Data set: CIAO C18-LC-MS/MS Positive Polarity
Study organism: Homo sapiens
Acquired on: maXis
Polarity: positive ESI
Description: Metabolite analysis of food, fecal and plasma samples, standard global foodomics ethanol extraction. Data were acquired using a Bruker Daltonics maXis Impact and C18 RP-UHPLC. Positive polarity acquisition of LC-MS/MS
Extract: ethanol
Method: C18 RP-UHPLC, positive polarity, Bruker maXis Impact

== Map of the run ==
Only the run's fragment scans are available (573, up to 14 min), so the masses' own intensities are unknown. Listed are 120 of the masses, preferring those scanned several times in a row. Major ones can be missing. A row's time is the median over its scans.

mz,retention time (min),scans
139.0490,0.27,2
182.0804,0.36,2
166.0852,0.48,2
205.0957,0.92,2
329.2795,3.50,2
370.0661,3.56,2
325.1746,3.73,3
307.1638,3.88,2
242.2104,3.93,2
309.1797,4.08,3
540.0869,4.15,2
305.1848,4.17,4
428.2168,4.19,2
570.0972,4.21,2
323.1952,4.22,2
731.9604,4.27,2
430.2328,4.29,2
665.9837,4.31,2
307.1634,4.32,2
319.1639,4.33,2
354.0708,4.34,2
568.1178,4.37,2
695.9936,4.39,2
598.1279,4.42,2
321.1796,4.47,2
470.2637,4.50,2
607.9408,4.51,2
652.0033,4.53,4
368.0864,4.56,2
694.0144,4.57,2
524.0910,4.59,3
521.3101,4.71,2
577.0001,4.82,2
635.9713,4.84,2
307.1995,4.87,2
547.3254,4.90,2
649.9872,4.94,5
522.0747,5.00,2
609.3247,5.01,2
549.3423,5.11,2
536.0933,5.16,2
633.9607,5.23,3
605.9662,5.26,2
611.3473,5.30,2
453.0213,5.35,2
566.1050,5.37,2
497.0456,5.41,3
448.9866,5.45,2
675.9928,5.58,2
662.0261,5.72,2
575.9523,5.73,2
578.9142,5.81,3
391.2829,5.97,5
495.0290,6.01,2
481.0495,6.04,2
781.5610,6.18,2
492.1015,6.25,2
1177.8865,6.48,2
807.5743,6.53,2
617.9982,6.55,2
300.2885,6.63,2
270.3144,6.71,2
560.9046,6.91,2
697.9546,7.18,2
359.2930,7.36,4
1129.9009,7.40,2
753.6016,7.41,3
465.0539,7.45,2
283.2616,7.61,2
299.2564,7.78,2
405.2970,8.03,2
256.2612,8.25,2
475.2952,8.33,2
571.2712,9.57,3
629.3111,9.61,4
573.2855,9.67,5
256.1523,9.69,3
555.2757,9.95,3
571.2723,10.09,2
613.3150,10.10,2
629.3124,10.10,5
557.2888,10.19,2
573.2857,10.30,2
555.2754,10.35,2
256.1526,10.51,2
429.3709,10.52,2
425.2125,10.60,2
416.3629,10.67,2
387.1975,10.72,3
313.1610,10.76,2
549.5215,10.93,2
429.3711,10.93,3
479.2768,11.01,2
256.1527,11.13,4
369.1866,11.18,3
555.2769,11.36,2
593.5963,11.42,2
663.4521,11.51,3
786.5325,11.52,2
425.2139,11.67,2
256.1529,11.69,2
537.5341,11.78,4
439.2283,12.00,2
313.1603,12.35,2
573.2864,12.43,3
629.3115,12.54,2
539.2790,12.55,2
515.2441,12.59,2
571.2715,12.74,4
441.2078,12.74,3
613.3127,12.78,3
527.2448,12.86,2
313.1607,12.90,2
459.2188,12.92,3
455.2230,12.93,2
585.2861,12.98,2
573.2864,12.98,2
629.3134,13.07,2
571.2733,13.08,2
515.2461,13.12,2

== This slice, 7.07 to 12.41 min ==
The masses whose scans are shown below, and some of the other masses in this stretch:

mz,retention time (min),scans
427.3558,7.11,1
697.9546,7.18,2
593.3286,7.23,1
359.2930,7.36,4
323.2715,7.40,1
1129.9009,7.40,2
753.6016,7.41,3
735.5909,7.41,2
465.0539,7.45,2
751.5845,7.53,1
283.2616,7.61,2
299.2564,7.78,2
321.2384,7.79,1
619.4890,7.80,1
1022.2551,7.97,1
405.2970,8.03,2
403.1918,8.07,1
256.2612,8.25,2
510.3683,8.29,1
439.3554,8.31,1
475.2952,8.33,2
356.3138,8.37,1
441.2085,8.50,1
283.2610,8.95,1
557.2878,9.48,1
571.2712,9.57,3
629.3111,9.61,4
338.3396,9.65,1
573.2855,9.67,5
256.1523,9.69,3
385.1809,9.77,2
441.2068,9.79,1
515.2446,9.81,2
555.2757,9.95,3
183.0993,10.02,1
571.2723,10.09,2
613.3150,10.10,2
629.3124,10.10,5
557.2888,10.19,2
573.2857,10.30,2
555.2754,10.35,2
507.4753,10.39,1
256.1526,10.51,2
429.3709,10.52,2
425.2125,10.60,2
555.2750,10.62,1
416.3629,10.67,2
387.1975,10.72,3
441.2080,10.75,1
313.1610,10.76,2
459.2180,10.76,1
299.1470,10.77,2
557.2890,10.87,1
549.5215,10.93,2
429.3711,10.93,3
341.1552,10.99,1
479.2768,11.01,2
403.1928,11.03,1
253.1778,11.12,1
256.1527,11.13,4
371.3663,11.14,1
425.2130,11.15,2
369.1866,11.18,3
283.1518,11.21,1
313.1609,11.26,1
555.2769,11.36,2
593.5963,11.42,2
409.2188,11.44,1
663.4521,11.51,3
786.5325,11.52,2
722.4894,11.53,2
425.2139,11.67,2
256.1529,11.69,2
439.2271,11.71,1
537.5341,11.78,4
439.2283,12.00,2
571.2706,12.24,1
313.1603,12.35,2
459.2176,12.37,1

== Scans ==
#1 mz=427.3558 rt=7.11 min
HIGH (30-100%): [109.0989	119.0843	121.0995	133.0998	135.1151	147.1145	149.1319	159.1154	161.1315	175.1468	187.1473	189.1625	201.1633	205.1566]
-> Ion formula C29H47O2+; adduct and structure open. Likely class: Prenol lipids.
Peaks:
  109.0989 = C8H13+
  119.0843 = C9H11+
  121.0995 = C9H13+
  133.0998 = C10H13+
  135.1151 = C10H15+
  147.1145 = C11H15+
  149.1319 = C11H17+
  159.1154 = C12H15+
  161.1315 = C12H17+
  175.1468 = C13H19+
  187.1473 = C14H19+
  189.1625 = C14H21+
  205.1566 = C14H21O+

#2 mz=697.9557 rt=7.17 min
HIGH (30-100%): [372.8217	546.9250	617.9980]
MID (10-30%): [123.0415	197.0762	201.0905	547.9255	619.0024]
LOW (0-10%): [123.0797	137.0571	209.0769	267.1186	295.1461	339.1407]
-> Losses from the precursor: SO3 to 617.9980. No formula scored well. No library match.

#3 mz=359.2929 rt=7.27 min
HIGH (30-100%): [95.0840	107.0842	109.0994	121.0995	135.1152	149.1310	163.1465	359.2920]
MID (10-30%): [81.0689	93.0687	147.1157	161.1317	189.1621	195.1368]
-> C24H40O3, seen as [M+H-H2O]+. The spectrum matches Lithocholic acid, C1CC2(C)C(C(C)CCC(=O)O)CCC2C2CCC3CC(O)CCC3(C)C12 (MSI level 2).
Peaks:
  81.0689 = C6H9+
  93.0687 = C7H9+
  95.0840 = C7H11+
  107.0842 = C8H11+
  109.0994 = C8H13+
  121.0995 = C9H13+
  135.1152 = C10H15+
  147.1157 = C11H15+
  149.1310 = C11H17+
  161.1317 = C12H17+
  163.1465 = C12H19+
  189.1621 = C14H21+
  195.1368 = C12H19O2+
  359.2920 = C24H39O2+ (precursor)

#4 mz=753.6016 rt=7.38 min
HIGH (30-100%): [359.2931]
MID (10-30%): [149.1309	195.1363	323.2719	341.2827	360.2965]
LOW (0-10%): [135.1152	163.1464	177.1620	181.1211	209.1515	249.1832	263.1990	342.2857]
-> Comes out with scan 3, and the two masses fit one molecule, C24H40O3, as [M+H-H2O]+ there and [2M+H]+ here. So this ion is probably C48H81O6+.
Peaks:
  135.1152 = C10H15+
  149.1309 = C11H17+
  163.1464 = C12H19+
  177.1620 = C13H21+
  181.1211 = C11H17O2+
  195.1363 = C12H19O2+
  209.1515 = C13H21O2+
  249.1832 = C16H25O2+
  263.1990 = C17H27O2+
  323.2719 = C24H35+
  341.2827 = C24H37O+
  359.2931 = C24H39O2+

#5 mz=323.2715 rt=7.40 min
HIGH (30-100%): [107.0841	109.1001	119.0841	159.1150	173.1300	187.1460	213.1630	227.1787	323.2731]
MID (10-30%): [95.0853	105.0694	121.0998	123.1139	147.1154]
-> Formula candidates: C24H35+, score 0.71. Under C24H35+: assigned ions: 227.1787 C17H23+, 213.1630 C16H21+, 187.1460 C14H19+, 173.1300 C13H17+, 159.1150 C12H15+, 147.1154 C11H15+, 121.0998 C9H13+, 119.0841 C9H11+, 109.1001 C8H13+, 107.0841 C8H11+, 105.0694 C8H9+, 95.0853 C7H11+. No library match.

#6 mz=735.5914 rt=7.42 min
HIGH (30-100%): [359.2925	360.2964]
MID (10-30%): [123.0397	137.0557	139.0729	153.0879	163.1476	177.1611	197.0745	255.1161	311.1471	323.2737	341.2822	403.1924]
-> Tentative composition C48H79O5+.
Peaks:
  139.0729 = C8H11O2+
  163.1476 = C12H19+
  177.1611 = C13H21+
  255.1161 = C20H15+
  341.2822 = C24H37O+
  359.2925 = C24H39O2+
Ranked candidates for C48H78O5 [M+H]+:
  CC(CCC(=O)OC1CCC2(C)C(CCC3C2CCC2(C)C(C(C)CCC(=O)O)CCC32)C1)C1CCC2C3CCC4CC(O)CCC4(C)C3CCC12C, p=0.41
  not listed, p=0.59

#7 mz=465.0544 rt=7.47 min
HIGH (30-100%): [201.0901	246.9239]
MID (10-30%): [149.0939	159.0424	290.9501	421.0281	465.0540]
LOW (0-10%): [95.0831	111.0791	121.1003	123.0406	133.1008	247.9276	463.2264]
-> Small ions: 133.1008 C10H13+, 121.1003 C9H13+. No formula scored well. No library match.

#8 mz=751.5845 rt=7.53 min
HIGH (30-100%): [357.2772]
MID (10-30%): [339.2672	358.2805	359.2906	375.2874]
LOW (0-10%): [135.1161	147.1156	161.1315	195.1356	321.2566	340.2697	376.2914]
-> Ion C48H79O6+, likely [M+H]+ of C48H78O6; structure open.
Peaks:
  135.1161 = C10H15+
  147.1156 = C11H15+
  161.1315 = C12H17+
  195.1356 = C12H19O2+
  321.2566 = C24H33+
  339.2672 = C24H35O+
  357.2772 = C24H37O2+
  359.2906 = C24H39O2+
  375.2874 = C24H39O3+
Ranked candidates for C48H78O6 [M+H]+:
  CC(CCC(=O)O)C1CCC2C3CCC4CC(OC(=O)CCC(C)C5CCC6C7CC(O)C8CC(O)CCC8(C)C7CCC56C)CCC4(C)C3CCC12C, p=0.12
  CC(CCC(=O)OC1CCC2(C)C(CCC3C2CC(O)C2(C)C(C(C)CCC(=O)O)CCC32)C1)C1CCC2C3CCC4CC(O)CCC4(C)C3CCC12C, p=0.09
  CC(CCC(=O)O)C1CCC2C3CCC4CC(OC(=O)CCC(C)C5CCC6C7CCC8CC(O)CCC8(C)C7CC(O)C56C)CCC4(C)C3CCC12C, p=0.08
  CC(CCC(=O)OC1CCC2(C)C(C1)CC(O)C1C2CCC2(C)C(C(C)CCC(=O)O)CCC12)C1CCC2C3CCC4CC(O)CCC4(C)C3CCC12C (in silico), p=0.06
  CC(CCC(=O)O)C1CCC2C3CCC4CC(OC(=O)CCC(C)C5CCC6C7C(O)CC8CC(O)CCC8(C)C7CCC56C)CCC4(C)C3CCC12C, p=0.05
  not listed, p=0.60

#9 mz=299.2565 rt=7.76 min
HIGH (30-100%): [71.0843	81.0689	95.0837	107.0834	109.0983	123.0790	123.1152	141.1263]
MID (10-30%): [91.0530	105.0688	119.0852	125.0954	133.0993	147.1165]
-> [M+H]+ of C18H34O3; best candidate, uncertain: 10-Oxooctadecanoic acid, CCCCCCCCC(=O)CCCCCCCCC(=O)O.
Peaks:
  71.0843 = C5H11+
  81.0689 = C6H9+
  91.0530 = C7H7+
  95.0837 = C7H11+
  105.0688 = C8H9+
  107.0834 = C8H11+
  119.0852 = C9H11+
  123.1152 = C9H15+
  125.0954 = C8H13O+
  133.0993 = C10H13+
  141.1263 = C9H17O+
  147.1165 = C11H15+
Ranked candidates for C18H34O3 [M+H]+:
  10-Oxooctadecanoic acid, CCCCCCCCC(=O)CCCCCCCCC(=O)O, p=0.64
  not listed, p=0.36

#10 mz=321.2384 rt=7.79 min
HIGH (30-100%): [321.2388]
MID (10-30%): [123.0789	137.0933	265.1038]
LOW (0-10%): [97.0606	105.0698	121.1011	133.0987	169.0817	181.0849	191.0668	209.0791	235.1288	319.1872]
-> Comes out with scan 9, and together they fit one molecule, C18H34O3, as [M+H]+ there and [M+Na]+ here. The ion is then C18H34NaO3+.

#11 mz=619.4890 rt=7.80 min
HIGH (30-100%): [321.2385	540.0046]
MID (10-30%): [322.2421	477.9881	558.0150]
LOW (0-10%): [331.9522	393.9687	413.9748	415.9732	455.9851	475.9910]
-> Elutes with scan 9, and together they fit one molecule, C18H34O3, as [M+H]+ there and [2M+Na]+ here. That would make the ion C36H68NaO6+.

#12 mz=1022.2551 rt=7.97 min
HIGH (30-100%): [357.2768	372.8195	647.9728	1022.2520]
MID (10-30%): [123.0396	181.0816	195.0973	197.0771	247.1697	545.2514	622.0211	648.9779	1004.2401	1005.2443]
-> Losses from the precursor: H2O to 1004.2401. No formula scored well. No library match.

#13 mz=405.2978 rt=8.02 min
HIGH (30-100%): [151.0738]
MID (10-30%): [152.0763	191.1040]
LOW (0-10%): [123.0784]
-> Likely 11'-Carboxy-gamma-chromanol, Cc1c(O)cc2c(c1C)OC(C)(CCCC(C)CCCC(C)CCC(=O)O)CC2 or a close isomer (C25H40O4, [M+H]+).
Peaks:
  151.0738 = C9H11O2+
  191.1040 = C12H15O2+

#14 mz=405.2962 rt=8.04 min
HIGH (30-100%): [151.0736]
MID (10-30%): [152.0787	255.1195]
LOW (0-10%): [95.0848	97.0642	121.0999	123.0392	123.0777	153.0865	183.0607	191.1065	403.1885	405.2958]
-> [M+H]+ of C25H40O4; a weak lead is 11'-Carboxy-gamma-chromanol, Cc1c(O)cc2c(c1C)OC(C)(CCCC(C)CCCC(C)CCC(=O)O)CC2 or something close to it. A better scan would help confirm this.
Peaks:
  95.0848 = C7H11+
  97.0642 = C6H9O+
  121.0999 = C9H13+
  151.0736 = C9H11O2+
  405.2958 = C25H41O4+ (precursor)

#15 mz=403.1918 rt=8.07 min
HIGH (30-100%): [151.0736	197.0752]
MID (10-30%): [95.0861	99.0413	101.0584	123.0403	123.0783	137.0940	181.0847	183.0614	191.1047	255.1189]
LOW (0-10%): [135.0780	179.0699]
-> Formula candidates: C17H32NaO9+, score 0.17. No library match.

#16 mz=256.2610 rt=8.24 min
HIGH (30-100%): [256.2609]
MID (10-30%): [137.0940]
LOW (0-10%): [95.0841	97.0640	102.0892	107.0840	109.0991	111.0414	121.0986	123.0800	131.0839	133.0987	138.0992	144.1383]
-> Tentative composition C16H34NO+. A better scan would help confirm this.

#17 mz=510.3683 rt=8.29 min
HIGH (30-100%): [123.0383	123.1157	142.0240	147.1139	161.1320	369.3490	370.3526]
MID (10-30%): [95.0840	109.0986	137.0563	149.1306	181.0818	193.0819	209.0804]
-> Likely CC(C)CCCC(C)C1CCC2C3CC=C4CC(OP(=O)(O)OCCN)CCC4(C)C3CCC12C or a close isomer (C29H52NO4P, [M+H]+).
Peaks:
  95.0840 = C7H11+
  123.1157 = C9H15+
  142.0240 = C2H9NO4P+
  149.1306 = C11H17+
  161.1320 = C12H17+
  369.3490 = C27H45+
Ranked candidates for C29H52NO4P [M+H]+:
  CC(C)CCCC(C)C1CCC2C3CC=C4CC(OP(=O)(O)OCCN)CCC4(C)C3CCC12C, p=0.26
  CC(C)CCCC(C)C1CCC2C3CC=C4CC(NCCOP(=O)(O)O)CCC4(C)C3CCC12C (in silico), p=0.05
  not listed, p=0.69

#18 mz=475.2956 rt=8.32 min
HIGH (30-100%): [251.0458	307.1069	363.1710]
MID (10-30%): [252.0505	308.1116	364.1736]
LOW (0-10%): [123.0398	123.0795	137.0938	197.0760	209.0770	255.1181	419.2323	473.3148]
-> Ion C28H44O4P+, likely [M+H]+ of C28H43O4P; structure open.
Peaks:
  137.0938 = C9H13O+
  307.1069 = C16H20O4P+
  363.1710 = C20H28O4P+
  419.2323 = C24H36O4P+ loss of C4H8

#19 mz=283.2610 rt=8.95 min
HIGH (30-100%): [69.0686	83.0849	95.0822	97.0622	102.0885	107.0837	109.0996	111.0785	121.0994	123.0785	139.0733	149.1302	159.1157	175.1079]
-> Ion C18H35O2+, likely [M+H]+ of C18H34O2; structure open. Some main peaks are unassigned, so the spectrum may be mixed.

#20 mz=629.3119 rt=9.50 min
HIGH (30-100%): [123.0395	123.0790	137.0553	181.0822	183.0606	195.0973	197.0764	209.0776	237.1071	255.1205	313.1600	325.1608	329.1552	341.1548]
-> Formula candidates: C29H50NaO13+, score 0.13. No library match.

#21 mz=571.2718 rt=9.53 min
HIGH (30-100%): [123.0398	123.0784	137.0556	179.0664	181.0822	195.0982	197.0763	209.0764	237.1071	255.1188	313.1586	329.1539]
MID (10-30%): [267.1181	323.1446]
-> Formula candidates: C26H44NaO12+, score 0.08. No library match.

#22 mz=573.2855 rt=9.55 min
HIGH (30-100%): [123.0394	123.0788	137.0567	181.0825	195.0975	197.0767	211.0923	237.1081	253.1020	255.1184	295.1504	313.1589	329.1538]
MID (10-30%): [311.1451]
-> Formula candidates: C26H46NaO12+, score 0.14. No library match.

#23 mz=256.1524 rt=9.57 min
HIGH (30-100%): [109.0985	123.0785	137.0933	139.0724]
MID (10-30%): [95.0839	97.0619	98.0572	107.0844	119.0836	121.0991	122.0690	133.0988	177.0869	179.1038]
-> Ion formula C13H22NO4+; adduct and structure open. Some main peaks are unassigned, so the spectrum may be mixed.

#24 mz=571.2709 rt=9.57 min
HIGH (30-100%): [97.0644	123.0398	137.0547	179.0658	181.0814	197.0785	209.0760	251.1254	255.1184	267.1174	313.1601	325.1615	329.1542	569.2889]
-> Small ions: 97.0644 C6H9O+. No formula scored well. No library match.

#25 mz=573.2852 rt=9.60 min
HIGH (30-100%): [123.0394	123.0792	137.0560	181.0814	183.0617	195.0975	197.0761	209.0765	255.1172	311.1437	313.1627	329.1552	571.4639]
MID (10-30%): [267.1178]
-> No formula scored well. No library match.

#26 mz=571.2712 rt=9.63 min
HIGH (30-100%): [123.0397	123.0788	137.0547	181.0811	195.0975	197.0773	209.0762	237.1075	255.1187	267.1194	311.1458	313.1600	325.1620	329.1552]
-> Formula candidates: C26H44NaO12+, score 0.14. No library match.

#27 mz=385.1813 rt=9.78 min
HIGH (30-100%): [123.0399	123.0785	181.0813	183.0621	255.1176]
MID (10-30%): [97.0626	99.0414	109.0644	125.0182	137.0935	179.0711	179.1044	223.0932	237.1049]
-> Small ions: 109.0644 C7H9O+. No formula scored well. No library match.

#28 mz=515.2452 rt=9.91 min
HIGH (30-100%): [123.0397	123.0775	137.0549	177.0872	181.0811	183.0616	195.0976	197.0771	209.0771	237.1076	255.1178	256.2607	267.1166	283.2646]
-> Tentative composition C21H35N6O9+. This spectrum alone may not be enough to confirm it.
Peaks:
  177.0872 = C7H9N6+
  195.0976 = C7H11N6O+
  237.1076 = C9H13N6O2+

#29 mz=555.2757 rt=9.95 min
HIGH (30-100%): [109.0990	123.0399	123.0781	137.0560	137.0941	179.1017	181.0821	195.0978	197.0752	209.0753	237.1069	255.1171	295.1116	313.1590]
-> No formula scored well. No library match.

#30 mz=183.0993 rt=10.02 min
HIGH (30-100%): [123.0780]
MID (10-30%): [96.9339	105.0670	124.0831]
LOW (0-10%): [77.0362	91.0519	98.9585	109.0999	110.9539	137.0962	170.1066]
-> Tentative composition C10H15O3+. A better scan would help confirm this.
Peaks:
  109.0999 = C8H13+ loss of C2H2O3

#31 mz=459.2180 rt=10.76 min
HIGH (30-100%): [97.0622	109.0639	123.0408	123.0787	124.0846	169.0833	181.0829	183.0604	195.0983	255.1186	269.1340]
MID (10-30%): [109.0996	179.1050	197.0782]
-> Tentative composition C20H36NaO10+. Another ion of the same compound would help confirm this.
Peaks:
  97.0622 = C4H10NaO+
  109.0639 = C7H9O+
  109.0996 = C8H13+
  169.0833 = C9H13O3+
  179.1050 = C11H15O2+
  183.0604 = C7H12NaO4+

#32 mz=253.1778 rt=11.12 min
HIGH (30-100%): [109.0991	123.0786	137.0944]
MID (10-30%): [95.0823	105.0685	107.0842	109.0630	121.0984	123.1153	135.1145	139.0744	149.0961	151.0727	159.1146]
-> Ion C15H25O3+, likely [M+H]+ of C15H24O3; structure open.
Peaks:
  105.0685 = C8H9+
  107.0842 = C8H11+
  109.0630 = C7H9O+
  109.0991 = C8H13+
  123.1153 = C9H15+
  135.1145 = C10H15+
  137.0944 = C9H13O+
  139.0744 = C8H11O2+
  151.0727 = C9H11O2+
  159.1146 = C12H15+

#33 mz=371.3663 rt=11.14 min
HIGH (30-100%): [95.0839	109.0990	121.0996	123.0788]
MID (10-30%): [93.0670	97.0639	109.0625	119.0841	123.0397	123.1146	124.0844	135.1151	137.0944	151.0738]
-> Ion formula C27H47+; adduct and structure open. A better scan would help confirm this. Some main peaks are unassigned, so the spectrum may be mixed.

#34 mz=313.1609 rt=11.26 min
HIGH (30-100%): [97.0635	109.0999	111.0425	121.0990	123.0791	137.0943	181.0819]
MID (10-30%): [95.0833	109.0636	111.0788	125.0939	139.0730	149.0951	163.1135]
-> Tentative composition C14H26NaO6+. Another ion of the same compound would help confirm this.
Peaks:
  97.0635 = C6H9O+
  109.0636 = C7H9O+
  109.0999 = C8H13+
  111.0425 = C6H7O2+
  111.0788 = C7H11O+
  121.0990 = C9H13+
  125.0939 = C8H13O+
  137.0943 = C9H13O+
  139.0730 = C8H11O2+
  149.0951 = C10H13O+

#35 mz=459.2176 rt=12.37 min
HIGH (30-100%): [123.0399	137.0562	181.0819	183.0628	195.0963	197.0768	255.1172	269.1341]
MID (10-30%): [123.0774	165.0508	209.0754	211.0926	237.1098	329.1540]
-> Formula candidates: C20H36NaO10+, score 0.17. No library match.

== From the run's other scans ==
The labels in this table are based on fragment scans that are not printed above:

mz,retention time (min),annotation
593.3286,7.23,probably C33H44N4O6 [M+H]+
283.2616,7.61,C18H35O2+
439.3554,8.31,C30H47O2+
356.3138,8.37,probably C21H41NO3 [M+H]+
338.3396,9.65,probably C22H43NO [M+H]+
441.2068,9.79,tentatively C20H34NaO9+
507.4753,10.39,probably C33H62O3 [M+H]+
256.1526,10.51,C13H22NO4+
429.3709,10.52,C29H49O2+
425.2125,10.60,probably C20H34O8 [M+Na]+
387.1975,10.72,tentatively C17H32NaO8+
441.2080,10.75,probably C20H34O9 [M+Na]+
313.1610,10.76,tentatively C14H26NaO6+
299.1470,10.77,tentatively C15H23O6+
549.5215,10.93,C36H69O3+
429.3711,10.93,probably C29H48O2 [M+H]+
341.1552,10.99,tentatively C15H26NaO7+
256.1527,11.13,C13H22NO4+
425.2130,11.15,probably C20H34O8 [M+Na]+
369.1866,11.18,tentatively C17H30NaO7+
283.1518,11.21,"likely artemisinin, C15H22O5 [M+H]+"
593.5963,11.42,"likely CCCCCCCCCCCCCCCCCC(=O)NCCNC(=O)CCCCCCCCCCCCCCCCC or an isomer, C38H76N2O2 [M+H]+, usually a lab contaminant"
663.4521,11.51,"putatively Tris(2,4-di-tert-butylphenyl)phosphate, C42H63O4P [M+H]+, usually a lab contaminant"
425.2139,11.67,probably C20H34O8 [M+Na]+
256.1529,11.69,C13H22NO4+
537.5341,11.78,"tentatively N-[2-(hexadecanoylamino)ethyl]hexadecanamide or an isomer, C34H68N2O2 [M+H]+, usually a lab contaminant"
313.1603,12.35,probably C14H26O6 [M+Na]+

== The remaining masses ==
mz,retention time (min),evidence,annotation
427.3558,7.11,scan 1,C29H47O2+
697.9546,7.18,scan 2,unknown
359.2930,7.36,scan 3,"putatively Lithocholic acid, C24H40O3 [M+H-H2O]+"
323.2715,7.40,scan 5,unknown
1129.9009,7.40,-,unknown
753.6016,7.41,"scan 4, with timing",probably [2M+H]+ of the molecule that gives 359.2930 (putatively Lithocholic acid)
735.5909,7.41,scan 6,tentatively C48H79O5+
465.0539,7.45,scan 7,unknown
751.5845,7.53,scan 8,probably C48H78O6 [M+H]+
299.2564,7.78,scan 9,"tentatively 10-Oxooctadecanoic acid, C18H34O3 [M+H]+"
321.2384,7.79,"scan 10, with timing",probably [M+Na]+ of the molecule that gives 299.2564 (tentatively 10-Oxooctadecanoic acid)
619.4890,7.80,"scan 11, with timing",probably [2M+Na]+ of the molecule that gives 299.2564 (tentatively 10-Oxooctadecanoic acid)
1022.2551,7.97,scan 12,unknown
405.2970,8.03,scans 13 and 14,"likely 11'-Carboxy-gamma-chromanol or an isomer, C25H40O4 [M+H]+"
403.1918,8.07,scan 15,unknown
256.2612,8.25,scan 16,tentatively C16H34NO+
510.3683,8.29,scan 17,"likely CC(C)CCCC(C)C1CCC2C3CC=C4CC(OP(=O)(O)OCCN)CCC4(C)C3CCC12C or an isomer, C29H52NO4P [M+H]+"
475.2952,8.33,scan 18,probably C28H43O4P [M+H]+
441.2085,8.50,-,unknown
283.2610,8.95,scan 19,probably C18H34O2 [M+H]+ (the spectrum may be mixed)
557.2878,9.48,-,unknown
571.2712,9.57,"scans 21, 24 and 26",unknown
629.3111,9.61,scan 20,unknown
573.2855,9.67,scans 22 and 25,unknown
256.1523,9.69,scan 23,probably C13H22NO4+ (the spectrum may be mixed)
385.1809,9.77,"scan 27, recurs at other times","unknown (perhaps background, or a peak's tail)"
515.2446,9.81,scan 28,tentatively C21H35N6O9+
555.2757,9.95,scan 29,unknown
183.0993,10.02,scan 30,tentatively C10H15O3+
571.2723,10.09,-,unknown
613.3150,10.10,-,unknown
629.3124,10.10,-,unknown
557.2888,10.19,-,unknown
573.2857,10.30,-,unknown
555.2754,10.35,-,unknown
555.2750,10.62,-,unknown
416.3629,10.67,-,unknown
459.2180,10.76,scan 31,tentatively C20H36NaO10+
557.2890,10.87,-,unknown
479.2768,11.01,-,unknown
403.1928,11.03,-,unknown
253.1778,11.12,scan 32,probably C15H24O3 [M+H]+
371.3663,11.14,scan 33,probably C27H47+ (the spectrum may be mixed)
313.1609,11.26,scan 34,tentatively C14H26NaO6+
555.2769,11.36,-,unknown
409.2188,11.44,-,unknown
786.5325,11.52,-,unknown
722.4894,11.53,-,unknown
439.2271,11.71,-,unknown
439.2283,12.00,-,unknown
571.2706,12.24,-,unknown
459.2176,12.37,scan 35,unknown

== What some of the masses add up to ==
- At 7.36 min, 2 masses probably come from one molecule, putatively Lithocholic acid (C24H40O3): 359.2930 [M+H-H2O]+ and 753.6016 [2M+H]+.
- At 7.78 min, 3 masses probably come from one molecule, tentatively 10-Oxooctadecanoic acid (C18H34O3): 299.2564 [M+H]+, 321.2384 [M+Na]+ and 619.4890 [2M+Na]+.